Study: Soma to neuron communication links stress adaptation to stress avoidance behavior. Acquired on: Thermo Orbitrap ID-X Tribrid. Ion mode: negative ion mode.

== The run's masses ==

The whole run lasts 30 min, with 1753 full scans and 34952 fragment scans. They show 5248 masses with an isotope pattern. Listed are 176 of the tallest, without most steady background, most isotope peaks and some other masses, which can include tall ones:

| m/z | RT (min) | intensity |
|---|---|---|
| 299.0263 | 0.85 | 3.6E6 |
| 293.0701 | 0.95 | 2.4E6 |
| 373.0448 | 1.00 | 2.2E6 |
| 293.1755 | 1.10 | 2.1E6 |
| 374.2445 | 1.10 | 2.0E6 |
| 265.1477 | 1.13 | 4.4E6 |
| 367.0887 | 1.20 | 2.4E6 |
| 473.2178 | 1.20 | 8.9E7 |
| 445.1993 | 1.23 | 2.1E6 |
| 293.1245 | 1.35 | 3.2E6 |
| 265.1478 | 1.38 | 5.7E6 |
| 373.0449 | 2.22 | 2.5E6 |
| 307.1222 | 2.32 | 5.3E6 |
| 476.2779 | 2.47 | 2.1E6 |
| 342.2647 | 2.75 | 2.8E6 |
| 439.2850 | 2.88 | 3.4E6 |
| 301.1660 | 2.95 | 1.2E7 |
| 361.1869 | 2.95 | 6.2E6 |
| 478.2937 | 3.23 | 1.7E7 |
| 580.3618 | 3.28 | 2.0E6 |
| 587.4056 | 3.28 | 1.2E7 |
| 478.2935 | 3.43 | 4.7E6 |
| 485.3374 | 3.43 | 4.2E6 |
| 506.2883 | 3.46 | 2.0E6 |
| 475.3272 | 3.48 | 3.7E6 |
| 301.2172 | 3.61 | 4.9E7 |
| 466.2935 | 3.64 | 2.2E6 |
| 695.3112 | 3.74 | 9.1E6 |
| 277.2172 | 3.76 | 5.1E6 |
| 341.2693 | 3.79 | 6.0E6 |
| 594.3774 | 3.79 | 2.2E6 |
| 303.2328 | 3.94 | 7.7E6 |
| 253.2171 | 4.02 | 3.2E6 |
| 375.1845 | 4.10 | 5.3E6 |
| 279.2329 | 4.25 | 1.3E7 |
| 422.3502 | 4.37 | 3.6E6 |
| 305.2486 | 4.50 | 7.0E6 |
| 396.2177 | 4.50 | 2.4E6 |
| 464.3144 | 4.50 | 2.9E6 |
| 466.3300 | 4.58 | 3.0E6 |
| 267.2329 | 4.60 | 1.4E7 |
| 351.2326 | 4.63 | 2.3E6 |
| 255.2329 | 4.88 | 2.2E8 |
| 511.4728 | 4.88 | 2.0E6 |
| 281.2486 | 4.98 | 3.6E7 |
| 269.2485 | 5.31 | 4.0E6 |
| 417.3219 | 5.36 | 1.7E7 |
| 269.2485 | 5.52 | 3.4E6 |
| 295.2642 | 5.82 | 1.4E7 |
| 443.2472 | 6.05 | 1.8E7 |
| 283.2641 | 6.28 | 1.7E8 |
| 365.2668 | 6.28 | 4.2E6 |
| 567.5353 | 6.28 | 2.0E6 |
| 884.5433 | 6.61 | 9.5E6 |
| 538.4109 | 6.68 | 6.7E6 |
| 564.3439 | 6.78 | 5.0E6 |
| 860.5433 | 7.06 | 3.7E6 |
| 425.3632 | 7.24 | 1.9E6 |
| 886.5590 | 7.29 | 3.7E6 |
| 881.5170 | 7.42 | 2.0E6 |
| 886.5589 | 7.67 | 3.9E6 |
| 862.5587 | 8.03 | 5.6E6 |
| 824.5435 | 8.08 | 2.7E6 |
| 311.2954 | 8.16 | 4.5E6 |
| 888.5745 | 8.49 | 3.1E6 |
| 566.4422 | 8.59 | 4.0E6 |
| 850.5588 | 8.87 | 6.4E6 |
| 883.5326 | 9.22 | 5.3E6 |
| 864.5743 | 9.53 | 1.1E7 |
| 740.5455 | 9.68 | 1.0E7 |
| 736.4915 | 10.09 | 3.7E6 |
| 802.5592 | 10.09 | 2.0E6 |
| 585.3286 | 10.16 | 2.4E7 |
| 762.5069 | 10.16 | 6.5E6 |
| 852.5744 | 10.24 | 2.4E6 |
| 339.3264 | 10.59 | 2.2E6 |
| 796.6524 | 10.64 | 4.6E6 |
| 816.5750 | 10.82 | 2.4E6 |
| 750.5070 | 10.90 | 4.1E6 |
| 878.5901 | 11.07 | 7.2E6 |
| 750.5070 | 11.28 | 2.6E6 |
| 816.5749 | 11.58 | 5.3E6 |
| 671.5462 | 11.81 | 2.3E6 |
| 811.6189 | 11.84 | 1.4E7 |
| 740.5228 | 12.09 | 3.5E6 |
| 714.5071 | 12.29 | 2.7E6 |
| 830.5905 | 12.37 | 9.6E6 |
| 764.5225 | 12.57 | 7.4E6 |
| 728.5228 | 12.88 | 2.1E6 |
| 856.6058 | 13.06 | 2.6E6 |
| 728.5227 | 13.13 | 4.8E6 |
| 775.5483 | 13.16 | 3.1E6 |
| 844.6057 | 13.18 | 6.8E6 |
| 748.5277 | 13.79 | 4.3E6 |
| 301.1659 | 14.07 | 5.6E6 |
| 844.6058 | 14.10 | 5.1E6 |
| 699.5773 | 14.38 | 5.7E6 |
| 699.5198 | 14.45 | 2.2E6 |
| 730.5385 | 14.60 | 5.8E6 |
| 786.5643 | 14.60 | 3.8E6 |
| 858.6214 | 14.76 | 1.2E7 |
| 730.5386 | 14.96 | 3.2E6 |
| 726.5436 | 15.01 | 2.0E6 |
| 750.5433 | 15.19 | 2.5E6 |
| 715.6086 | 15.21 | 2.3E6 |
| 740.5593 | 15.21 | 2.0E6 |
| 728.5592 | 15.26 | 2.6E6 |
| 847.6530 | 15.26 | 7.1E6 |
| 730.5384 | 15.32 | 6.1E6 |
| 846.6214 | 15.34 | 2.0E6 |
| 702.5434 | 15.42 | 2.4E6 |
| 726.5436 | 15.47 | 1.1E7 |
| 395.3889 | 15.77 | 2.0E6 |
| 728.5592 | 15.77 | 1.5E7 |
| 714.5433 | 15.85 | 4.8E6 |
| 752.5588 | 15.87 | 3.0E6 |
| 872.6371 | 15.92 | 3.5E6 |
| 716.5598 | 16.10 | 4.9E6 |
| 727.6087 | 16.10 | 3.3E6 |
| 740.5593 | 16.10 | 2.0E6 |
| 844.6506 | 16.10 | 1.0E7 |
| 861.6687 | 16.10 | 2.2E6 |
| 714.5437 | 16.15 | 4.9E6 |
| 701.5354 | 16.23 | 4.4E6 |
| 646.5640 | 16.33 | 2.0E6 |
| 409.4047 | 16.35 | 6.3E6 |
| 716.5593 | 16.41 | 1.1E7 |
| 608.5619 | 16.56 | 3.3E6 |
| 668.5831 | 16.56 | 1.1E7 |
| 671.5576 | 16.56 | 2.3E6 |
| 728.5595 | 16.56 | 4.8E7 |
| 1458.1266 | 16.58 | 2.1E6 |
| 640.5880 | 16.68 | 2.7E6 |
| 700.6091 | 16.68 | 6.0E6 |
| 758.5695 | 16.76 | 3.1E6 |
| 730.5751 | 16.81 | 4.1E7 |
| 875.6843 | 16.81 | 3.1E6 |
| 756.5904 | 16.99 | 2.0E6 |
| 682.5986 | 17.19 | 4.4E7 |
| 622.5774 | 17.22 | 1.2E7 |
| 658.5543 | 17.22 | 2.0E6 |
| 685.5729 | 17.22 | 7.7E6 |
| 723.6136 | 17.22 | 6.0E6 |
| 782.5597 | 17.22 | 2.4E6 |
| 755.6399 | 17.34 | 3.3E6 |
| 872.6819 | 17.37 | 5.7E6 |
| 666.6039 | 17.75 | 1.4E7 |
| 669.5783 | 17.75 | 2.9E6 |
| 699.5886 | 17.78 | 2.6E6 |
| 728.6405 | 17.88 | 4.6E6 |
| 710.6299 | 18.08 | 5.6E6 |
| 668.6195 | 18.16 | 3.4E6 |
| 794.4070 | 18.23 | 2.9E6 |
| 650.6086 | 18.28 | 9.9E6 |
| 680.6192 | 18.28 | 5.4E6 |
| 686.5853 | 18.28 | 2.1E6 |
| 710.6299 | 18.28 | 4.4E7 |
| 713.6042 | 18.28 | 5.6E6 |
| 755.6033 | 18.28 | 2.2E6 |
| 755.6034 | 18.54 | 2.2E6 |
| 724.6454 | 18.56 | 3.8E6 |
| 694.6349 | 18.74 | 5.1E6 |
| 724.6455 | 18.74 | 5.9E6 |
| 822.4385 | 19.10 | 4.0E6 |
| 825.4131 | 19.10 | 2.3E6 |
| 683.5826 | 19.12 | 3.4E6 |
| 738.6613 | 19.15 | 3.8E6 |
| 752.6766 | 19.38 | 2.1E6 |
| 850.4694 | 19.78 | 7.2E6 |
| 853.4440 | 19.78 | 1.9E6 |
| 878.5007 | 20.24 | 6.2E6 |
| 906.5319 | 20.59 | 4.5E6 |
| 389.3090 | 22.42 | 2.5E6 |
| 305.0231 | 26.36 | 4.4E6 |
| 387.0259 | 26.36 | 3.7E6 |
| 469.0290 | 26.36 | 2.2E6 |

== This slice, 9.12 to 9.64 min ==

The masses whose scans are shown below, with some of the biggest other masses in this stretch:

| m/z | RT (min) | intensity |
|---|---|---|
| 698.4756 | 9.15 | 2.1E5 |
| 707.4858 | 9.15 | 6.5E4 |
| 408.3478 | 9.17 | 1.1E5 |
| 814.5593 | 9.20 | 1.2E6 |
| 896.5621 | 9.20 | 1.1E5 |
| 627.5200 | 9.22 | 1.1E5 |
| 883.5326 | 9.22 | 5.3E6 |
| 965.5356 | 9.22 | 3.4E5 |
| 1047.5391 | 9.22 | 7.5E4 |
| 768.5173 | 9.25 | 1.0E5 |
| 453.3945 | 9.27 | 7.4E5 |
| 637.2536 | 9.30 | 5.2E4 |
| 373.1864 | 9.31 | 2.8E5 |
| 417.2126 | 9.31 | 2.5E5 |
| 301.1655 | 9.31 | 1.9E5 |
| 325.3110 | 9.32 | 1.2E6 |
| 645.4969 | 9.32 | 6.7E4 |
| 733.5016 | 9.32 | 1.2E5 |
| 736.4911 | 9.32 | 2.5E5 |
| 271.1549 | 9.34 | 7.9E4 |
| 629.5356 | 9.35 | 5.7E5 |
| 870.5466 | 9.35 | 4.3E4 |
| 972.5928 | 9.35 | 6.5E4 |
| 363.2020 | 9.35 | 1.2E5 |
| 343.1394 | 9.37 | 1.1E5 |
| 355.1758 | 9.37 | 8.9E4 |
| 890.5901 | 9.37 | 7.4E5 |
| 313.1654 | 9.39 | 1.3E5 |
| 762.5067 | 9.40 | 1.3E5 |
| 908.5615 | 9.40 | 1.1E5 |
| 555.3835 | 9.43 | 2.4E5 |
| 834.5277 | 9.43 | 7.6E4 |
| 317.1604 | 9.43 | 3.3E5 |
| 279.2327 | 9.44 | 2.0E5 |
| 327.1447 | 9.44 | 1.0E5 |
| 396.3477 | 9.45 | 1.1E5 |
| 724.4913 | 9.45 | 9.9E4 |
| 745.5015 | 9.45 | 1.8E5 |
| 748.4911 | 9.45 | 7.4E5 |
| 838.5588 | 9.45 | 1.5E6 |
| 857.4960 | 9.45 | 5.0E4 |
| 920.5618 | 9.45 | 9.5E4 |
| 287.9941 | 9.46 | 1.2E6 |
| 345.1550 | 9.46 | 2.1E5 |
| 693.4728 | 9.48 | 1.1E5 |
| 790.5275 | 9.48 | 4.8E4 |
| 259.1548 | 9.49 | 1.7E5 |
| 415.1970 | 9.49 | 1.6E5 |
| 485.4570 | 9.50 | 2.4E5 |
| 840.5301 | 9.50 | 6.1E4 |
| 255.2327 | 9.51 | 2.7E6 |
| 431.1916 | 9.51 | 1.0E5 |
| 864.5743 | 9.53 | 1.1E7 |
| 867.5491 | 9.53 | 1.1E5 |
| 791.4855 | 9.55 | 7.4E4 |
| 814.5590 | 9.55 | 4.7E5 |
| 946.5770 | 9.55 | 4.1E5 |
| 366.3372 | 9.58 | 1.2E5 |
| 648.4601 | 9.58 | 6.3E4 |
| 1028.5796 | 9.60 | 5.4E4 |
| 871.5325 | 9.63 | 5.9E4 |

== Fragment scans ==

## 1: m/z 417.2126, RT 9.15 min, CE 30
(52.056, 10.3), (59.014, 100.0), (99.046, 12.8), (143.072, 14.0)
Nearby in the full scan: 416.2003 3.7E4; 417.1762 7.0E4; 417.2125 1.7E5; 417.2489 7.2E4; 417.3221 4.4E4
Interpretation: Composition C20H33O9-; not identified further.
Peak assignments:
59.014: C2H3O2-
99.046: C5H7O2-
143.072: C7H11O3-

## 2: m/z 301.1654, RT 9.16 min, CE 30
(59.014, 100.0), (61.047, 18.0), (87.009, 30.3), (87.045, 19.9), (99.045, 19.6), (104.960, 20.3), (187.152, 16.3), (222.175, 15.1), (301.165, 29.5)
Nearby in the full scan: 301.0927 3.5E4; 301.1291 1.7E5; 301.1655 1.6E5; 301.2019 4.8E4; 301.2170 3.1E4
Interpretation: Composition C15H25O6-; not identified further.
Peak assignments:
59.014: C2H3O2-
87.009: C3H3O3-
87.045: C4H7O2-
99.045: C5H7O2-
301.165: precursor

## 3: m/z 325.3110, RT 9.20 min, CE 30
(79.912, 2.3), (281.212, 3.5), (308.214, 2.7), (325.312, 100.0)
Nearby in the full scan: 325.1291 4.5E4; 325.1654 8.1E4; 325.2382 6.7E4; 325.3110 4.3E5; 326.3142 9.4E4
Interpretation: Composition C21H41O2-; not identified further. A better scan would help confirm this.

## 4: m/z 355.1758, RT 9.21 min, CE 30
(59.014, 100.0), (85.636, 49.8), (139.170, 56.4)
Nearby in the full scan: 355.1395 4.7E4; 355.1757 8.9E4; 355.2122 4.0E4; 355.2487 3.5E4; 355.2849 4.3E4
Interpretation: Ion formula probably C18H27O7-. A better scan would help confirm this. The spectrum may be mixed.

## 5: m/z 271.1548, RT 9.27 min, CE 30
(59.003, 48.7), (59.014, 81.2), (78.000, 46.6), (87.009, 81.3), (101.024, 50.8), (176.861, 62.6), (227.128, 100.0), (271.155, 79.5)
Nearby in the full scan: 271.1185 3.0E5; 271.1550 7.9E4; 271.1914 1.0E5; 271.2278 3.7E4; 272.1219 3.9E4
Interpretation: Ion formula probably C14H23O5-. The spectrum may be mixed.
Peak assignments:
59.014: C2H3O2-
87.009: C3H3O3-
101.024: C4H5O3-
227.128: C12H19O4-
271.155: precursor

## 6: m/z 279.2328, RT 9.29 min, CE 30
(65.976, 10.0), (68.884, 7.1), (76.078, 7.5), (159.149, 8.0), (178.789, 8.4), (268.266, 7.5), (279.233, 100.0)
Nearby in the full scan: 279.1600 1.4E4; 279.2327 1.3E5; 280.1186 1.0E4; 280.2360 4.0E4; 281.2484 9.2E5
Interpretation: Ion formula probably C18H31O2-. A better scan would help confirm this.

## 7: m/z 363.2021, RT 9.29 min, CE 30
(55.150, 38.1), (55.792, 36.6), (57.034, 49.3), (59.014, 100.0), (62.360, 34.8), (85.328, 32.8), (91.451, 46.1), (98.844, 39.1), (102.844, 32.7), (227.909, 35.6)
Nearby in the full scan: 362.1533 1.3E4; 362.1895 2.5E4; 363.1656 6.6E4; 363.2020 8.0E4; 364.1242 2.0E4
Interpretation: Composition C17H31O8-; not identified further. Much of the strong signal is not assigned to this ion. The spectrum may be mixed.

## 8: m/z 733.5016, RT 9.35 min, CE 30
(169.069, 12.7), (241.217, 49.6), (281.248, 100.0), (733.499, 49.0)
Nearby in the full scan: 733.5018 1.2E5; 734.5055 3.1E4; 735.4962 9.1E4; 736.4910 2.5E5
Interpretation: Ion C39H74O10P-, likely [M-H]- of C39H75O10P; structure open. Class: Glycerophospholipids.
Peak assignments:
241.217: C15H29O2-
281.248: C18H33O2-
733.499: precursor

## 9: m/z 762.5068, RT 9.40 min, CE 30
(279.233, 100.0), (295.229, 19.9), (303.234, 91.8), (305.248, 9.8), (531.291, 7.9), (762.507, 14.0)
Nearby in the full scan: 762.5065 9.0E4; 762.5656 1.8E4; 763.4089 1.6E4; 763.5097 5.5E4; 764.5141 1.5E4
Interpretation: Ion C43H73NO8P-, likely [M-H]- of C43H74NO8P; structure open. Class: Glycerophospholipids.
Peak assignments:
279.233: C18H31O2-
303.234: C20H31O2-
305.248: C20H33O2-
762.507: precursor

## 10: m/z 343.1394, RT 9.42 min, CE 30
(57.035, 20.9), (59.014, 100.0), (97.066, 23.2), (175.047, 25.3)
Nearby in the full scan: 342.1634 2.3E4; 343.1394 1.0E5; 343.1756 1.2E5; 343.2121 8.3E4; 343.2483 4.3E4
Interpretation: Ion formula probably C16H23O8-. The spectrum may be mixed.
Peak assignments:
57.035: C3H5O-
59.014: C2H3O2-
97.066: C6H9O-

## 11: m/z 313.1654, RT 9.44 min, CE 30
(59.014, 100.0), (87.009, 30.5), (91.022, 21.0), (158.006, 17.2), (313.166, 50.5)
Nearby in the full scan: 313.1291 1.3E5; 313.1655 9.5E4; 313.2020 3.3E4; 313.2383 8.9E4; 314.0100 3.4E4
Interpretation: Ion formula probably C16H25O6-. The spectrum may be mixed.
Peak assignments:
59.014: C2H3O2-
87.009: C3H3O3-
313.166: precursor

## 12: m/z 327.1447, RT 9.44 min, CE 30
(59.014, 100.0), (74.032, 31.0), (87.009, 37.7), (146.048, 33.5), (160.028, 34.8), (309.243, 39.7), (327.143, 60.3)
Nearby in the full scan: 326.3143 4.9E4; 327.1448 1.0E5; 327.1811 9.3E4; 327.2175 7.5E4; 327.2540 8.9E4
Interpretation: Composition C16H23O7-; not identified further. A better scan would help confirm this. The spectrum may be mixed.

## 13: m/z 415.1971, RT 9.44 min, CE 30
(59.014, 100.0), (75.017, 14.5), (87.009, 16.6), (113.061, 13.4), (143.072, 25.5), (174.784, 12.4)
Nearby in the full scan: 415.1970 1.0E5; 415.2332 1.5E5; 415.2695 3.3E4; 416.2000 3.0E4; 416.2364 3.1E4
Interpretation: Ion formula probably C20H31O9-. The spectrum may be mixed.
Peak assignments:
59.014: C2H3O2-
87.009: C3H3O3-
113.061: C6H9O2-
143.072: C7H11O3-

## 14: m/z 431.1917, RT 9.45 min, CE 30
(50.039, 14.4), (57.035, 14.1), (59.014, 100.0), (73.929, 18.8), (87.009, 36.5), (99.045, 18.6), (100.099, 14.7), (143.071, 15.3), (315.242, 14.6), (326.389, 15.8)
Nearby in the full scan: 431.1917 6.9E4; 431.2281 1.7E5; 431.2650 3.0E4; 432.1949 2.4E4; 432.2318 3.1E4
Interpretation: Ion formula probably C20H31O10-. The spectrum may be mixed.
Peak assignments:
57.035: C3H5O-
59.014: C2H3O2-
87.009: C3H3O3-
99.045: C5H7O2-
143.071: C7H11O3-

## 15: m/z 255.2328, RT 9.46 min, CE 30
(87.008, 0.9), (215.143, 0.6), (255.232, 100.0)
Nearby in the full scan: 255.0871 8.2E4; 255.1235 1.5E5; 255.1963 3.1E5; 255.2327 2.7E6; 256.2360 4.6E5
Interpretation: Ion formula probably C16H31O2-. A better scan would help confirm this.

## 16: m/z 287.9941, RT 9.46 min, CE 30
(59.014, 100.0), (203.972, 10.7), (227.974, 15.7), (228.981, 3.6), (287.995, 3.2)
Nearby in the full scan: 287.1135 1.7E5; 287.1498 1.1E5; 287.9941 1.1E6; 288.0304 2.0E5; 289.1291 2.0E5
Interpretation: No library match. Formula candidates: C8H8N3O5P2- 0.67; C6H11NO8PS- 0.16. The first would be C8H9N3O5P2 as [M-H]-. Assuming C8H8N3O5P2-: fragments: 227.974 C6H4N3O3P2-, 59.014 C2H3O2-. Losses from the precursor: C2H4O2 to 227.974.

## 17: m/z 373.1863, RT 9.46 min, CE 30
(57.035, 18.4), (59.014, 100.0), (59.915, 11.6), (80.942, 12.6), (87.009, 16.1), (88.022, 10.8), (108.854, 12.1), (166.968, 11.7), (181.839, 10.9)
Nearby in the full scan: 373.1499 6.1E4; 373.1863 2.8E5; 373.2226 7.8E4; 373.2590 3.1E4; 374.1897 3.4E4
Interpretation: Composition C18H29O8-; not identified further. A better scan would help confirm this.
Peak assignments:
57.035: C3H5O-
59.014: C2H3O2-
87.009: C3H3O3-

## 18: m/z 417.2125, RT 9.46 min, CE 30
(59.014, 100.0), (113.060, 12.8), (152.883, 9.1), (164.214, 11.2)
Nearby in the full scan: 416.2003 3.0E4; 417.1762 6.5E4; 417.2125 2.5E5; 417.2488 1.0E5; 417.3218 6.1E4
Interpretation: Composition C20H33O9-; not identified further. A better scan would help confirm this. The spectrum may be mixed.
Peak assignments:
59.014: C2H3O2-
113.060: C6H9O2-

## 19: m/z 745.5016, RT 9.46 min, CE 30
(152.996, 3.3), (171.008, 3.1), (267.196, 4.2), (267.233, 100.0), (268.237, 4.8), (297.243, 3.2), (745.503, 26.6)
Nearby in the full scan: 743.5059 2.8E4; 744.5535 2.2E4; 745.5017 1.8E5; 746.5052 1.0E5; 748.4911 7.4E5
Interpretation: [M-H]- of PG 17:1_17:1, C40H75O10P (rule-based lipid annotation).
Peak assignments:
267.196: C16H27O3-
267.233: C17H31O2-
745.503: precursor

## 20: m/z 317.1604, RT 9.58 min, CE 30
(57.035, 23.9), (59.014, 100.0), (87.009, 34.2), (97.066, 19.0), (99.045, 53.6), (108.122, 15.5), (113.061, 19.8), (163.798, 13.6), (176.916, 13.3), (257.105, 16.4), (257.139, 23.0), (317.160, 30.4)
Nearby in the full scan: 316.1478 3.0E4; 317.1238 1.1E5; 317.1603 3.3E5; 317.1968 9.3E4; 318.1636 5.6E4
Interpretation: Composition C15H25O7-; not identified further.
Peak assignments:
57.035: C3H5O-
59.014: C2H3O2-
87.009: C3H3O3-
97.066: C6H9O-
99.045: C5H7O2-
113.061: C6H9O2-
257.139: C13H21O5-
317.160: precursor

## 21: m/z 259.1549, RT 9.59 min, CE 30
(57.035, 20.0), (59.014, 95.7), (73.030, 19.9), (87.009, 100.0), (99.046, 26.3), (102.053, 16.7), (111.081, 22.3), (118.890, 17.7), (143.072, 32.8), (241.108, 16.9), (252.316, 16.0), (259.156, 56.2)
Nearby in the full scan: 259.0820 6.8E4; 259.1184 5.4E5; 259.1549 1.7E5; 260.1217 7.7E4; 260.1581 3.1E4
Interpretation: Composition C13H23O5-; not identified further.
Peak assignments:
57.035: C3H5O-
59.014: C2H3O2-
73.030: C3H5O2-
87.009: C3H3O3-
99.046: C5H7O2-
111.081: C7H11O-
143.072: C7H11O3-
259.156: precursor

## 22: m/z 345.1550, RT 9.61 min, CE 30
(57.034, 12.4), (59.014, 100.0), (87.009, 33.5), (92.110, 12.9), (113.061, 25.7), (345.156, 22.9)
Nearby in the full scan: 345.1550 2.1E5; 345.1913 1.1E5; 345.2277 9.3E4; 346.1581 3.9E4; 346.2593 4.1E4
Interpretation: Composition C16H25O8-; not identified further.
Peak assignments:
57.034: C3H5O-
59.014: C2H3O2-
87.009: C3H3O3-
113.061: C6H9O2-
345.156: precursor

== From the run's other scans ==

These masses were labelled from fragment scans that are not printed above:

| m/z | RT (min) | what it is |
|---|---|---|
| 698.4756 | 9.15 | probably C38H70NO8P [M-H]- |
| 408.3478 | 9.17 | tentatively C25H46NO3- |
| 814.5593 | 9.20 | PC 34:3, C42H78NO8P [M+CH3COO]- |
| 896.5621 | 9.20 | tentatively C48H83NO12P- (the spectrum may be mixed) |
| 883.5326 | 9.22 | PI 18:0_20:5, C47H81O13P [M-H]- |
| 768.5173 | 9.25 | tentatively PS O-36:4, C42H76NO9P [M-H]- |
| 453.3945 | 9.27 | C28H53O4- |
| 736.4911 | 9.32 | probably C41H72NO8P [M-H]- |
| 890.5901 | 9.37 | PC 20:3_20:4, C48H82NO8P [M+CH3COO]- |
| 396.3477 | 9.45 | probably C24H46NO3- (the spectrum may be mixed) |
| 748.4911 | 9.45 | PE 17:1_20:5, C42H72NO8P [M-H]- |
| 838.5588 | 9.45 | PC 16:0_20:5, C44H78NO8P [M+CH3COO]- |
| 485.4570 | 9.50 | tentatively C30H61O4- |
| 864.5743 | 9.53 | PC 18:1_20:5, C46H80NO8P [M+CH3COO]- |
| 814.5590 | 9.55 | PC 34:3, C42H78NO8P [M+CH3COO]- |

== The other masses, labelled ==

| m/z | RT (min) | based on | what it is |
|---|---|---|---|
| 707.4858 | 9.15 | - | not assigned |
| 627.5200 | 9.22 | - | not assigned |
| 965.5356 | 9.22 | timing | probably [M-H+CH3COONa]- of the molecule that gives 883.5326 (PI 18:0_20:5) |
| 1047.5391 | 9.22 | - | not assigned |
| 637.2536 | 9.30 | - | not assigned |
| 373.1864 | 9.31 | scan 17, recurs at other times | probably C18H29O8- (perhaps background, or a peak's tail) |
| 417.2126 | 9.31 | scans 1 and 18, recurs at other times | C20H33O9- (perhaps background, or a peak's tail) |
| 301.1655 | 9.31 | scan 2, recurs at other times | C15H25O6- (perhaps background, or a peak's tail) |
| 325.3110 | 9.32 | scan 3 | probably C21H41O2- |
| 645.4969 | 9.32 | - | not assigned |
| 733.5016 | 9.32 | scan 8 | probably C39H75O10P [M-H]- |
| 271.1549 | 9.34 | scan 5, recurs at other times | tentatively C14H23O5- (the spectrum may be mixed) (perhaps background, or a peak's tail) |
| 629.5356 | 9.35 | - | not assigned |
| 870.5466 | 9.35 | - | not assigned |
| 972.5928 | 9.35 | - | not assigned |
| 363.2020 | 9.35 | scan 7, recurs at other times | probably C17H31O8- (the spectrum may be mixed) (perhaps background, or a peak's tail) |
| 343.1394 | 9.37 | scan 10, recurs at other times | tentatively C16H23O8- (the spectrum may be mixed) (perhaps background, or a peak's tail) |
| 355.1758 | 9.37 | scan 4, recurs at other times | tentatively C18H27O7- (the spectrum may be mixed) (perhaps background, or a peak's tail) |
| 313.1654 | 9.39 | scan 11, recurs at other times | tentatively C16H25O6- (the spectrum may be mixed) (perhaps background, or a peak's tail) |
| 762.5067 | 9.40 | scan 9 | probably C43H74NO8P [M-H]- |
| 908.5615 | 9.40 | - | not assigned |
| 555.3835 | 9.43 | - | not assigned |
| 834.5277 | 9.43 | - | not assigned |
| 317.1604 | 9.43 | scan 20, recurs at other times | C15H25O7- (perhaps background, or a peak's tail) |
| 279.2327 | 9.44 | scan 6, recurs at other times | tentatively C18H31O2- (perhaps background, or a peak's tail) |
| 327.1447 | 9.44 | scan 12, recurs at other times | probably C16H23O7- (the spectrum may be mixed) (perhaps background, or a peak's tail) |
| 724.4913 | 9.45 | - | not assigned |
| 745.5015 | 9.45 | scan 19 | PG 17:1_17:1 or its isomer BMP, C40H75O10P [M-H]- |
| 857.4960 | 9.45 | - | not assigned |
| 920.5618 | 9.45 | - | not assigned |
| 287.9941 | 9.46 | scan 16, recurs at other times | not assigned (perhaps background, or a peak's tail) |
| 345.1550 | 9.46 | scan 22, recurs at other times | C16H25O8- (perhaps background, or a peak's tail) |
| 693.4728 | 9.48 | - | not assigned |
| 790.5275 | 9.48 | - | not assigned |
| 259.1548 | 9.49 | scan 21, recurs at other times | C13H23O5- (perhaps background, or a peak's tail) |
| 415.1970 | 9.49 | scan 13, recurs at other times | tentatively C20H31O9- (the spectrum may be mixed) (perhaps background, or a peak's tail) |
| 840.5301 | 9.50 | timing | probably [M+Cl]- of the molecule that gives 864.5743 (PC 18:1_20:5) |
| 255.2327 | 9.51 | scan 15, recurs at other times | tentatively C16H31O2- (perhaps background, or a peak's tail) |
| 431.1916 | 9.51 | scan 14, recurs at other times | tentatively C20H31O10- (the spectrum may be mixed) (perhaps background, or a peak's tail) |
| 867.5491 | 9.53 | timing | probably [M+NO3]- of the molecule that gives 864.5743 (PC 18:1_20:5) |
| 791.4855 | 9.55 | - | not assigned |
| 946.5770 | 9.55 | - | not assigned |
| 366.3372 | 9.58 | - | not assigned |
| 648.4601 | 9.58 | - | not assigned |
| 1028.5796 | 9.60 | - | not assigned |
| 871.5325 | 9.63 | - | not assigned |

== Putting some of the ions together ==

- At 9.22 min, 2 masses probably come from one molecule, PI 18:0_20:5 (C47H81O13P): 883.5326 [M-H]- and 965.5356 [M-H+CH3COONa]-.
- At 9.53 min, 3 masses probably come from one molecule, PC 18:1_20:5 (C46H80NO8P): 864.5743 [M+CH3COO]-, 840.5301 [M+Cl]- and 867.5491 [M+NO3]-.